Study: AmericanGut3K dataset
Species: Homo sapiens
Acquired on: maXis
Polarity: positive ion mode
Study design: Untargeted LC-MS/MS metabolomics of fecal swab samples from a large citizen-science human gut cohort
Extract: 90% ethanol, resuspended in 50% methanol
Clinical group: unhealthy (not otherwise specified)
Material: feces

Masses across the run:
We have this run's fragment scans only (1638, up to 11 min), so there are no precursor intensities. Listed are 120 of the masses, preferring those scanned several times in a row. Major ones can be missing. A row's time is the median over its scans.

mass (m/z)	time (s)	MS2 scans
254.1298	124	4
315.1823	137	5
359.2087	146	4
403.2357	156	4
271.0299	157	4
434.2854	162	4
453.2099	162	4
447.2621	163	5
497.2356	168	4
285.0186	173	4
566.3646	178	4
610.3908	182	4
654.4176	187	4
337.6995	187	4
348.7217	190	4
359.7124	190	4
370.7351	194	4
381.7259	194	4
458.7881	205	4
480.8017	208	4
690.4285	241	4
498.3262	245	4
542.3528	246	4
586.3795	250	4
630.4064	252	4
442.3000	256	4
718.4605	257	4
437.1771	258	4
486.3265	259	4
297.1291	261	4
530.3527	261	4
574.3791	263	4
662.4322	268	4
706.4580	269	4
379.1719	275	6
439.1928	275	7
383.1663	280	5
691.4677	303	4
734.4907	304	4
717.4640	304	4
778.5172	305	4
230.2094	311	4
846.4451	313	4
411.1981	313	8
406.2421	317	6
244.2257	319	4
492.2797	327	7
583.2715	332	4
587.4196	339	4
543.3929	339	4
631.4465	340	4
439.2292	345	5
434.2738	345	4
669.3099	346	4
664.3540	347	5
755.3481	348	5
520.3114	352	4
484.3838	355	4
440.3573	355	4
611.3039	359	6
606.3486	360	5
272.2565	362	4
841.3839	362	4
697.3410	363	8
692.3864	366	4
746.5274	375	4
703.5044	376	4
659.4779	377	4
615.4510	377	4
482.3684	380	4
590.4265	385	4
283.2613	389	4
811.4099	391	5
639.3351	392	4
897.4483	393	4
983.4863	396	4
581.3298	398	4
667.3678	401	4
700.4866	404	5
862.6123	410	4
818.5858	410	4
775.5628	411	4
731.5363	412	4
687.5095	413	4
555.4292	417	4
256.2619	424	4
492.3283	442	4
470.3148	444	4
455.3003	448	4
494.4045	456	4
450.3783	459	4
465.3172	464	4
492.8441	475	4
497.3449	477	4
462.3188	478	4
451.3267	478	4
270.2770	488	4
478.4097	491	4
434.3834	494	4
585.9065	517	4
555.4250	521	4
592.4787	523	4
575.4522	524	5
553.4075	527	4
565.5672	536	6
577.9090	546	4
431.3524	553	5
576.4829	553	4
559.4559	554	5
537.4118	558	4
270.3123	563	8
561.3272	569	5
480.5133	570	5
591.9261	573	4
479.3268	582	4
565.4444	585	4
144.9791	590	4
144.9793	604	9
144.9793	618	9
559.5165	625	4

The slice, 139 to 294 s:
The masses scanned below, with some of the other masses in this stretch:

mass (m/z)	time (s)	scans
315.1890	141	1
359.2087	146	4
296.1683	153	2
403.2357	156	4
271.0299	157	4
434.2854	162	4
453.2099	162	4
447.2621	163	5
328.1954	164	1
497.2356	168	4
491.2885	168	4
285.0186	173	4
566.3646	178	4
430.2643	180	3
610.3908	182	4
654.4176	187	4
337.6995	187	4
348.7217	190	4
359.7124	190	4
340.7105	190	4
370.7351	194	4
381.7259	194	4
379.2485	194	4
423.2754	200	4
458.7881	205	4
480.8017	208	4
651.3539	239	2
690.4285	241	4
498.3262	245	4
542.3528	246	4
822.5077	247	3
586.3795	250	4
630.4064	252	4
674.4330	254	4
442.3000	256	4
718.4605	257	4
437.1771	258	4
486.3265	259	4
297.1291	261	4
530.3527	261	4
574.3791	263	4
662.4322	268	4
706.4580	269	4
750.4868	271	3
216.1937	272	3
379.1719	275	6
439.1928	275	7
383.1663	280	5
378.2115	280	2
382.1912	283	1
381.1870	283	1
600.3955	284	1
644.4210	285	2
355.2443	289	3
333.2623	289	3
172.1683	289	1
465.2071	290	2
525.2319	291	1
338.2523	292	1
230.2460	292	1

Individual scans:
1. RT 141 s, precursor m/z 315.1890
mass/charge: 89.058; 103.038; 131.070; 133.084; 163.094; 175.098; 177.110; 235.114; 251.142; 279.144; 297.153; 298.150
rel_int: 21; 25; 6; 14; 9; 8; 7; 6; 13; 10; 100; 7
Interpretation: Fragments with one fitting formula: 131.070 C6H11O3+, 103.038 C4H7O3+. No confident formula. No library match.

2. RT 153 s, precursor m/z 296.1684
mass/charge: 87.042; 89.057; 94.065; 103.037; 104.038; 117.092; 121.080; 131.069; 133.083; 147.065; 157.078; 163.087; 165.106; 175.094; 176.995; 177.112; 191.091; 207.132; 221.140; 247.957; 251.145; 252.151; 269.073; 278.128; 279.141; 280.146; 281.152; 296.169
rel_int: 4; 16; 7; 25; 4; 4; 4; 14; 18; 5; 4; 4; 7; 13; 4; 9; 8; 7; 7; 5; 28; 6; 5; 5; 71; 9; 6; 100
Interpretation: Neutral losses: NH3 to 279.141. Fragments with one fitting formula: 94.065 C6H8N+. No confident formula. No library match.

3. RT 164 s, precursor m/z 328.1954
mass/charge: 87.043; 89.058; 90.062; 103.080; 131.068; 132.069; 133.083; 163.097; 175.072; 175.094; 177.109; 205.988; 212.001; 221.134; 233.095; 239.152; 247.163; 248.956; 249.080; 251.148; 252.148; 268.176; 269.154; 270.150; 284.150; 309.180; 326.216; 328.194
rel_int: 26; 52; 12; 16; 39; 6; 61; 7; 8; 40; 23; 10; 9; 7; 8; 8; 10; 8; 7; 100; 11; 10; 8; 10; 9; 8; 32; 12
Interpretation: Ion formula probably C13H30NO8+. This scan alone may not settle the call. Some main peaks are unassigned, so the spectrum may be mixed.

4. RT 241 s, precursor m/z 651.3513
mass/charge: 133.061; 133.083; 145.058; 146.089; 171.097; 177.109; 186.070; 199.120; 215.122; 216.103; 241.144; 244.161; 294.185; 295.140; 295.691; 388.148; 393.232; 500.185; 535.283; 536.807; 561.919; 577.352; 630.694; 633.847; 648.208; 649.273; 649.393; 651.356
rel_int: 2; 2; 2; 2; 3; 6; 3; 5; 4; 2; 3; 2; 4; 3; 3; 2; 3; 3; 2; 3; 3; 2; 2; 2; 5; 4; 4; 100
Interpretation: Ion formula probably C29H56NaO14+. This ion alone may not settle the call.

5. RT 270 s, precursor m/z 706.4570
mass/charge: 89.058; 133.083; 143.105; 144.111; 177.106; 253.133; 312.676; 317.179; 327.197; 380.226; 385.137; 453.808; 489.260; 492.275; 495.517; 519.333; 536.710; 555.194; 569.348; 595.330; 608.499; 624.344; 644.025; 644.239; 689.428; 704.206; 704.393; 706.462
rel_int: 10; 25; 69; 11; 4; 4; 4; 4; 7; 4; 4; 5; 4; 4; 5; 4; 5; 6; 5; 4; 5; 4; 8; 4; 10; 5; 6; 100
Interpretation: Ion formula probably C32H68NO15+. This scan alone may not settle the call. Some main peaks are unassigned, so the spectrum may be mixed.

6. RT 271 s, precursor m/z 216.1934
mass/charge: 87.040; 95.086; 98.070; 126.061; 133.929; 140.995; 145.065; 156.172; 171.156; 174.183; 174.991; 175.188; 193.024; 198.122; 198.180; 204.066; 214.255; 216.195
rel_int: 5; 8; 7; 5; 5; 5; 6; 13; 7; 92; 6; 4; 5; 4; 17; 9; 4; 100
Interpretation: Neutral losses: C2H2O to 174.183, C2H4O2 to 156.172. No confident formula. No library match.

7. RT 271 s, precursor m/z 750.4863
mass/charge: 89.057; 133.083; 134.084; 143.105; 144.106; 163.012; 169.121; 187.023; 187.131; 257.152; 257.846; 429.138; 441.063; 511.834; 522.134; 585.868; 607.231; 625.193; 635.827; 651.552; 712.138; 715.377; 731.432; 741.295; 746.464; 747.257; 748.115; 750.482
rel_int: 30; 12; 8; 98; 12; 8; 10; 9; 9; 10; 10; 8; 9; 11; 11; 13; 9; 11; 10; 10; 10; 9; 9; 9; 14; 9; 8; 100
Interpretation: Ion formula probably C34H72NO16+. This scan alone may not settle the call. Some main peaks are unassigned, so the spectrum may be mixed.

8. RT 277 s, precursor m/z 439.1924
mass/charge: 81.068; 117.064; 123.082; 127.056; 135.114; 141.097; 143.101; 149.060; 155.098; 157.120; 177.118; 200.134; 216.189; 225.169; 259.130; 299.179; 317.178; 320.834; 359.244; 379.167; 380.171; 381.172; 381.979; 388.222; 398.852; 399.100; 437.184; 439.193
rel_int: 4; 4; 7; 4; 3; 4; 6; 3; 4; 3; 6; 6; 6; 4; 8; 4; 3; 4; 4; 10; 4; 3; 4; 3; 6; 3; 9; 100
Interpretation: Ion formula probably C20H32NaO9+. This scan alone may not settle the call.

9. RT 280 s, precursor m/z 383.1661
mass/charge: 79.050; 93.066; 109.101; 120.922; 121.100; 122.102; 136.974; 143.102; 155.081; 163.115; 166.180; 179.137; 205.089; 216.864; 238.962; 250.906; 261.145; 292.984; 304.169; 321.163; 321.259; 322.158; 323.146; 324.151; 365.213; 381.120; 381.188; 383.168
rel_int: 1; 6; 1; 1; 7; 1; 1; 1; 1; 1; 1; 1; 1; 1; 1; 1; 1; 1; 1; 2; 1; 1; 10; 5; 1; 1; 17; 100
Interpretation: Ion formula probably C17H28NaO8+. This scan alone may not settle the call.

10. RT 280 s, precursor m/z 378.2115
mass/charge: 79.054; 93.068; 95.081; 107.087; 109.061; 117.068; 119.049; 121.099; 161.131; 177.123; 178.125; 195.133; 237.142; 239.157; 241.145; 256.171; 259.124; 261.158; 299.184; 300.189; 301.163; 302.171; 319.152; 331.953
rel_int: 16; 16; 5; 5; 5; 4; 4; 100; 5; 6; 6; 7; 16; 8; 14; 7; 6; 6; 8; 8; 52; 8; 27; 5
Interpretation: Ion formula probably C17H32NO8+. This scan alone may not settle the call. Some main peaks are unassigned, so the spectrum may be mixed.

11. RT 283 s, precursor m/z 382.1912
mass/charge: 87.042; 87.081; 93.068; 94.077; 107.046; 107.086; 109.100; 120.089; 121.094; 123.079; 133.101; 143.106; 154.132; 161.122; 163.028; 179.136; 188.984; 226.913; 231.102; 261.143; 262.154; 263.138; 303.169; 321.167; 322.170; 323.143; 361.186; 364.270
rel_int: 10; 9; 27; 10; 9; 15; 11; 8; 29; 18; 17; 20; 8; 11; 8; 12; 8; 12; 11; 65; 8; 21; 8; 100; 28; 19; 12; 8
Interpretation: Ion C18H30NaO7+, likely [M+Na]+ of C18H30O7; structure open. What was isolated is the M+1 isotope of that ion.

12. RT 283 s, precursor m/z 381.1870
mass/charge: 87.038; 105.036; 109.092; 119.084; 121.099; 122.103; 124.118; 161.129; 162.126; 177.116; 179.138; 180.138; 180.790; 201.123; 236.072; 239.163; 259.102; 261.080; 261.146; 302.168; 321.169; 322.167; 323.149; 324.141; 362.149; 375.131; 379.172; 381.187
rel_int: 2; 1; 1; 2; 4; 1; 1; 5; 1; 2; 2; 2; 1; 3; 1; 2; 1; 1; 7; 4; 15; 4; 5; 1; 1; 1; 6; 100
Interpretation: Ion C18H30NaO7+, likely [M+Na]+ of C18H30O7; structure open. This scan alone may not settle the call.
Peak assignments: 239.163 = C14H23O3+; 381.187 = precursor

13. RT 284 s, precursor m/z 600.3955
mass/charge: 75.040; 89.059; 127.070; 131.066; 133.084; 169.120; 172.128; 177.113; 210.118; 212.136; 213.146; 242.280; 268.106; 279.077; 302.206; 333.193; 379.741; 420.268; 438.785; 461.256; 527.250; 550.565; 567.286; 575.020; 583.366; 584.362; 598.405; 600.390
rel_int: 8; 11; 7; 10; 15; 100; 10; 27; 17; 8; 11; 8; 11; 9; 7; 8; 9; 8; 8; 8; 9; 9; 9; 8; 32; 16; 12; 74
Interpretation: Neutral losses: NH3 to 583.366. Fragments with one fitting formula: 89.059 C4H9O2+. No confident formula. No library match.

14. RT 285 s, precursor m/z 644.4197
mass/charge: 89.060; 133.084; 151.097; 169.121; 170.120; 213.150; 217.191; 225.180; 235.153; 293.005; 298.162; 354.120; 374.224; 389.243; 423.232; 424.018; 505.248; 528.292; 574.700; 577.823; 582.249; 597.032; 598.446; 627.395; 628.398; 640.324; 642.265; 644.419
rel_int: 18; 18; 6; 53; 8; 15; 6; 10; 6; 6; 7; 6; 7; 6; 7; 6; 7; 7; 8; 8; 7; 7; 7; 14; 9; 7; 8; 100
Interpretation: Neutral losses: NH3 to 627.395. Fragments with one fitting formula: 89.060 C4H9O2+. Commonly read as 89.060 (polyethylene glycol unit), though other structures fit. No confident formula. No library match.

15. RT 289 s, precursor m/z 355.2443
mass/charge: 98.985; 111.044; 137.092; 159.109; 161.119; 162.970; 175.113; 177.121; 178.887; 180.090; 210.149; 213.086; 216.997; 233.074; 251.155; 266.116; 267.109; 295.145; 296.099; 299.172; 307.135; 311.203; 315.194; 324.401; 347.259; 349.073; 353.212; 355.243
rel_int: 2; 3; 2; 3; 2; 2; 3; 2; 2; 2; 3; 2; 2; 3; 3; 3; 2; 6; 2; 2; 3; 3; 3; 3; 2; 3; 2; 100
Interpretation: Ion formula probably C18H36NaO5+. This ion alone may not settle the call.

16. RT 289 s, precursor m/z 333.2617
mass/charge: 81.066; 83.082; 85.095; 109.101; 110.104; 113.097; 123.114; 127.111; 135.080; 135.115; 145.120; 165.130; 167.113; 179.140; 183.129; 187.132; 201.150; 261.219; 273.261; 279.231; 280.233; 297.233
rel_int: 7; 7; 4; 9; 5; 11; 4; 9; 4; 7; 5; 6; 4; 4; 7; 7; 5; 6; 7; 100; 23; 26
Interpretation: The ion is C18H37O5+. This scan alone may not settle the call.
Structure candidates for C18H36O5 [M+H]+, most likely first: 12% Isophloionolic acid, O=C(O)CCCCCCCC(O)C(O)CCCCCCCCO; 88% not listed
Peak assignments: 109.101 = C8H13+; 127.111 = C8H15O+; 135.080 = C9H11O+; 187.132 = C10H19O3+; 279.231 = C18H31O2+

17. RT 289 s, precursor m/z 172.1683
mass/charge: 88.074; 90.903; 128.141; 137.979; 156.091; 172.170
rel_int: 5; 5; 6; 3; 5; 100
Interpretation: The ion is C10H22NO+. This scan alone may not settle the call.

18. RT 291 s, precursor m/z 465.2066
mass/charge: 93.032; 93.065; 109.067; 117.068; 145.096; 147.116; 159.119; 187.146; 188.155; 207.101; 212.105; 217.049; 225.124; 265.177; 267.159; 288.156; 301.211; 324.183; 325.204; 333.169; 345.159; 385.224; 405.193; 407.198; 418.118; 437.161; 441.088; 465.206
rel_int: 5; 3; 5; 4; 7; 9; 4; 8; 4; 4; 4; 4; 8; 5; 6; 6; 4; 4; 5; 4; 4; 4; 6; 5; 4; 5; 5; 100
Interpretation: Ion formula probably C22H34NaO9+. This scan alone may not settle the call.

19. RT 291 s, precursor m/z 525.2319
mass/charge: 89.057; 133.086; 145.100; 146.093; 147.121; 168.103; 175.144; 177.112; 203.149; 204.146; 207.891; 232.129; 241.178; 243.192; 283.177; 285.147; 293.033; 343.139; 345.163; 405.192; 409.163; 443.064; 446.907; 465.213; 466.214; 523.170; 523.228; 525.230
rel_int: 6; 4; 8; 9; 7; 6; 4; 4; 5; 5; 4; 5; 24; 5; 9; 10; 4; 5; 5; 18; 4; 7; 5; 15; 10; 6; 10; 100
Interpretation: Ion formula probably C24H38NaO11+. This scan alone may not settle the call.

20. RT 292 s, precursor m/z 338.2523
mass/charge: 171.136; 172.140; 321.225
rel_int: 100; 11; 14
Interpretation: Ion formula probably C16H36NO6+. This ion alone may not settle the call.

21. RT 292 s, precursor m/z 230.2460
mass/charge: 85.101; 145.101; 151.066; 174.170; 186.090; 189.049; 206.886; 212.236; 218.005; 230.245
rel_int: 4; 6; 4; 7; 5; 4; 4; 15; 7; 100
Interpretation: Fragments with one fitting formula: 85.101 C6H13+. No confident formula. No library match.

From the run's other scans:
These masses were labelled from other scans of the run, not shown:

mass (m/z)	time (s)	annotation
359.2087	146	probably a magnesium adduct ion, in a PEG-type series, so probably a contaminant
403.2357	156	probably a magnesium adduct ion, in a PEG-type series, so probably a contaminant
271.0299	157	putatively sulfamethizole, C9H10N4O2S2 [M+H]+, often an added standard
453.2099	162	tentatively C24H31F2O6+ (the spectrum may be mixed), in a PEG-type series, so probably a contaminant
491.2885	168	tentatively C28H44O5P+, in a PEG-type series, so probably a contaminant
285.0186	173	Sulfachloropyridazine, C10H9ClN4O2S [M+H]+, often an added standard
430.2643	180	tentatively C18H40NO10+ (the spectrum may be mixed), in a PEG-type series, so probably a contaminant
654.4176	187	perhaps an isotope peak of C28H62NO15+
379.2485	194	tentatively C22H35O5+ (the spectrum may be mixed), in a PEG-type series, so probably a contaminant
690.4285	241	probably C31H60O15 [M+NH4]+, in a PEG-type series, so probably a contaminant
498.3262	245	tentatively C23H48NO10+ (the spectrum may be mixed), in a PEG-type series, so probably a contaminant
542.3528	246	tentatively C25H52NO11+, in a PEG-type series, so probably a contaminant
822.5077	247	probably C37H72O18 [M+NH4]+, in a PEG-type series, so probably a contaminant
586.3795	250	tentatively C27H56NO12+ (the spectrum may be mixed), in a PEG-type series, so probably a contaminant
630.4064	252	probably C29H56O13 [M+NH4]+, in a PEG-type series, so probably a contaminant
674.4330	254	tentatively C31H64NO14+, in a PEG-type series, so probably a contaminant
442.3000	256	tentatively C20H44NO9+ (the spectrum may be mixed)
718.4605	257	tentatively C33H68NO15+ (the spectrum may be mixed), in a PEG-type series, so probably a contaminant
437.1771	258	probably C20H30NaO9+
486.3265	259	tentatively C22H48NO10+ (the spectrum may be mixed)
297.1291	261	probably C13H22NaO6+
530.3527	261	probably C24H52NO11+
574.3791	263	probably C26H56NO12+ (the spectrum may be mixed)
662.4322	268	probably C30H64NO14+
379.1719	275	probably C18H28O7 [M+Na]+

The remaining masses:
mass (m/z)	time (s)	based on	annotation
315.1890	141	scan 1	unassigned
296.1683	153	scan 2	unassigned
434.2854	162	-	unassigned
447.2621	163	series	probably a PEG-type polymer or detergent, one of a series 44.026 Da apart in neutral mass
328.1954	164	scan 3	tentatively C13H30NO8+ (the spectrum may be mixed)
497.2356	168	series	probably a PEG-type polymer or detergent, one of a series 44.026 Da apart in neutral mass
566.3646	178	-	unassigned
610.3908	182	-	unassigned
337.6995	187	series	probably a PEG-type polymer or detergent, one of a series 44.026 Da apart in neutral mass
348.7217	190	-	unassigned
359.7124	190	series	probably a PEG-type polymer or detergent, one of a series 44.026 Da apart in neutral mass
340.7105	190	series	probably a PEG-type polymer or detergent, one of a series 44.026 Da apart in neutral mass
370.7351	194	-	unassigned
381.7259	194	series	probably a PEG-type polymer or detergent, one of a series 44.026 Da apart in neutral mass
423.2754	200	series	probably a PEG-type polymer or detergent, one of a series 44.026 Da apart in neutral mass
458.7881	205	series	probably a PEG-type polymer or detergent, one of a series 44.026 Da apart in neutral mass
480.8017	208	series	probably a PEG-type polymer or detergent, one of a series 44.026 Da apart in neutral mass
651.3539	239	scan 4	tentatively C29H56NaO14+
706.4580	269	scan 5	tentatively C32H68NO15+ (the spectrum may be mixed)
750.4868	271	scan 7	tentatively C34H72NO16+ (the spectrum may be mixed)
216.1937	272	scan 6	unassigned
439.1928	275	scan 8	tentatively C20H32NaO9+
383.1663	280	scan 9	tentatively C17H28NaO8+
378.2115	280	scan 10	tentatively C17H32NO8+ (the spectrum may be mixed)
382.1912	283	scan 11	perhaps an isotope peak of C18H30NaO7+
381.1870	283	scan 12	probably C18H30O7 [M+Na]+
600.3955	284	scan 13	unassigned
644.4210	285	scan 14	unassigned
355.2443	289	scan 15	tentatively C18H36NaO5+
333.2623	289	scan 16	probably C18H37O5+
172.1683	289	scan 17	probably C10H22NO+
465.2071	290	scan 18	tentatively C22H34NaO9+
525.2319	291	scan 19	tentatively C24H38NaO11+
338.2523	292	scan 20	tentatively C16H36NO6+
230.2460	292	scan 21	unassigned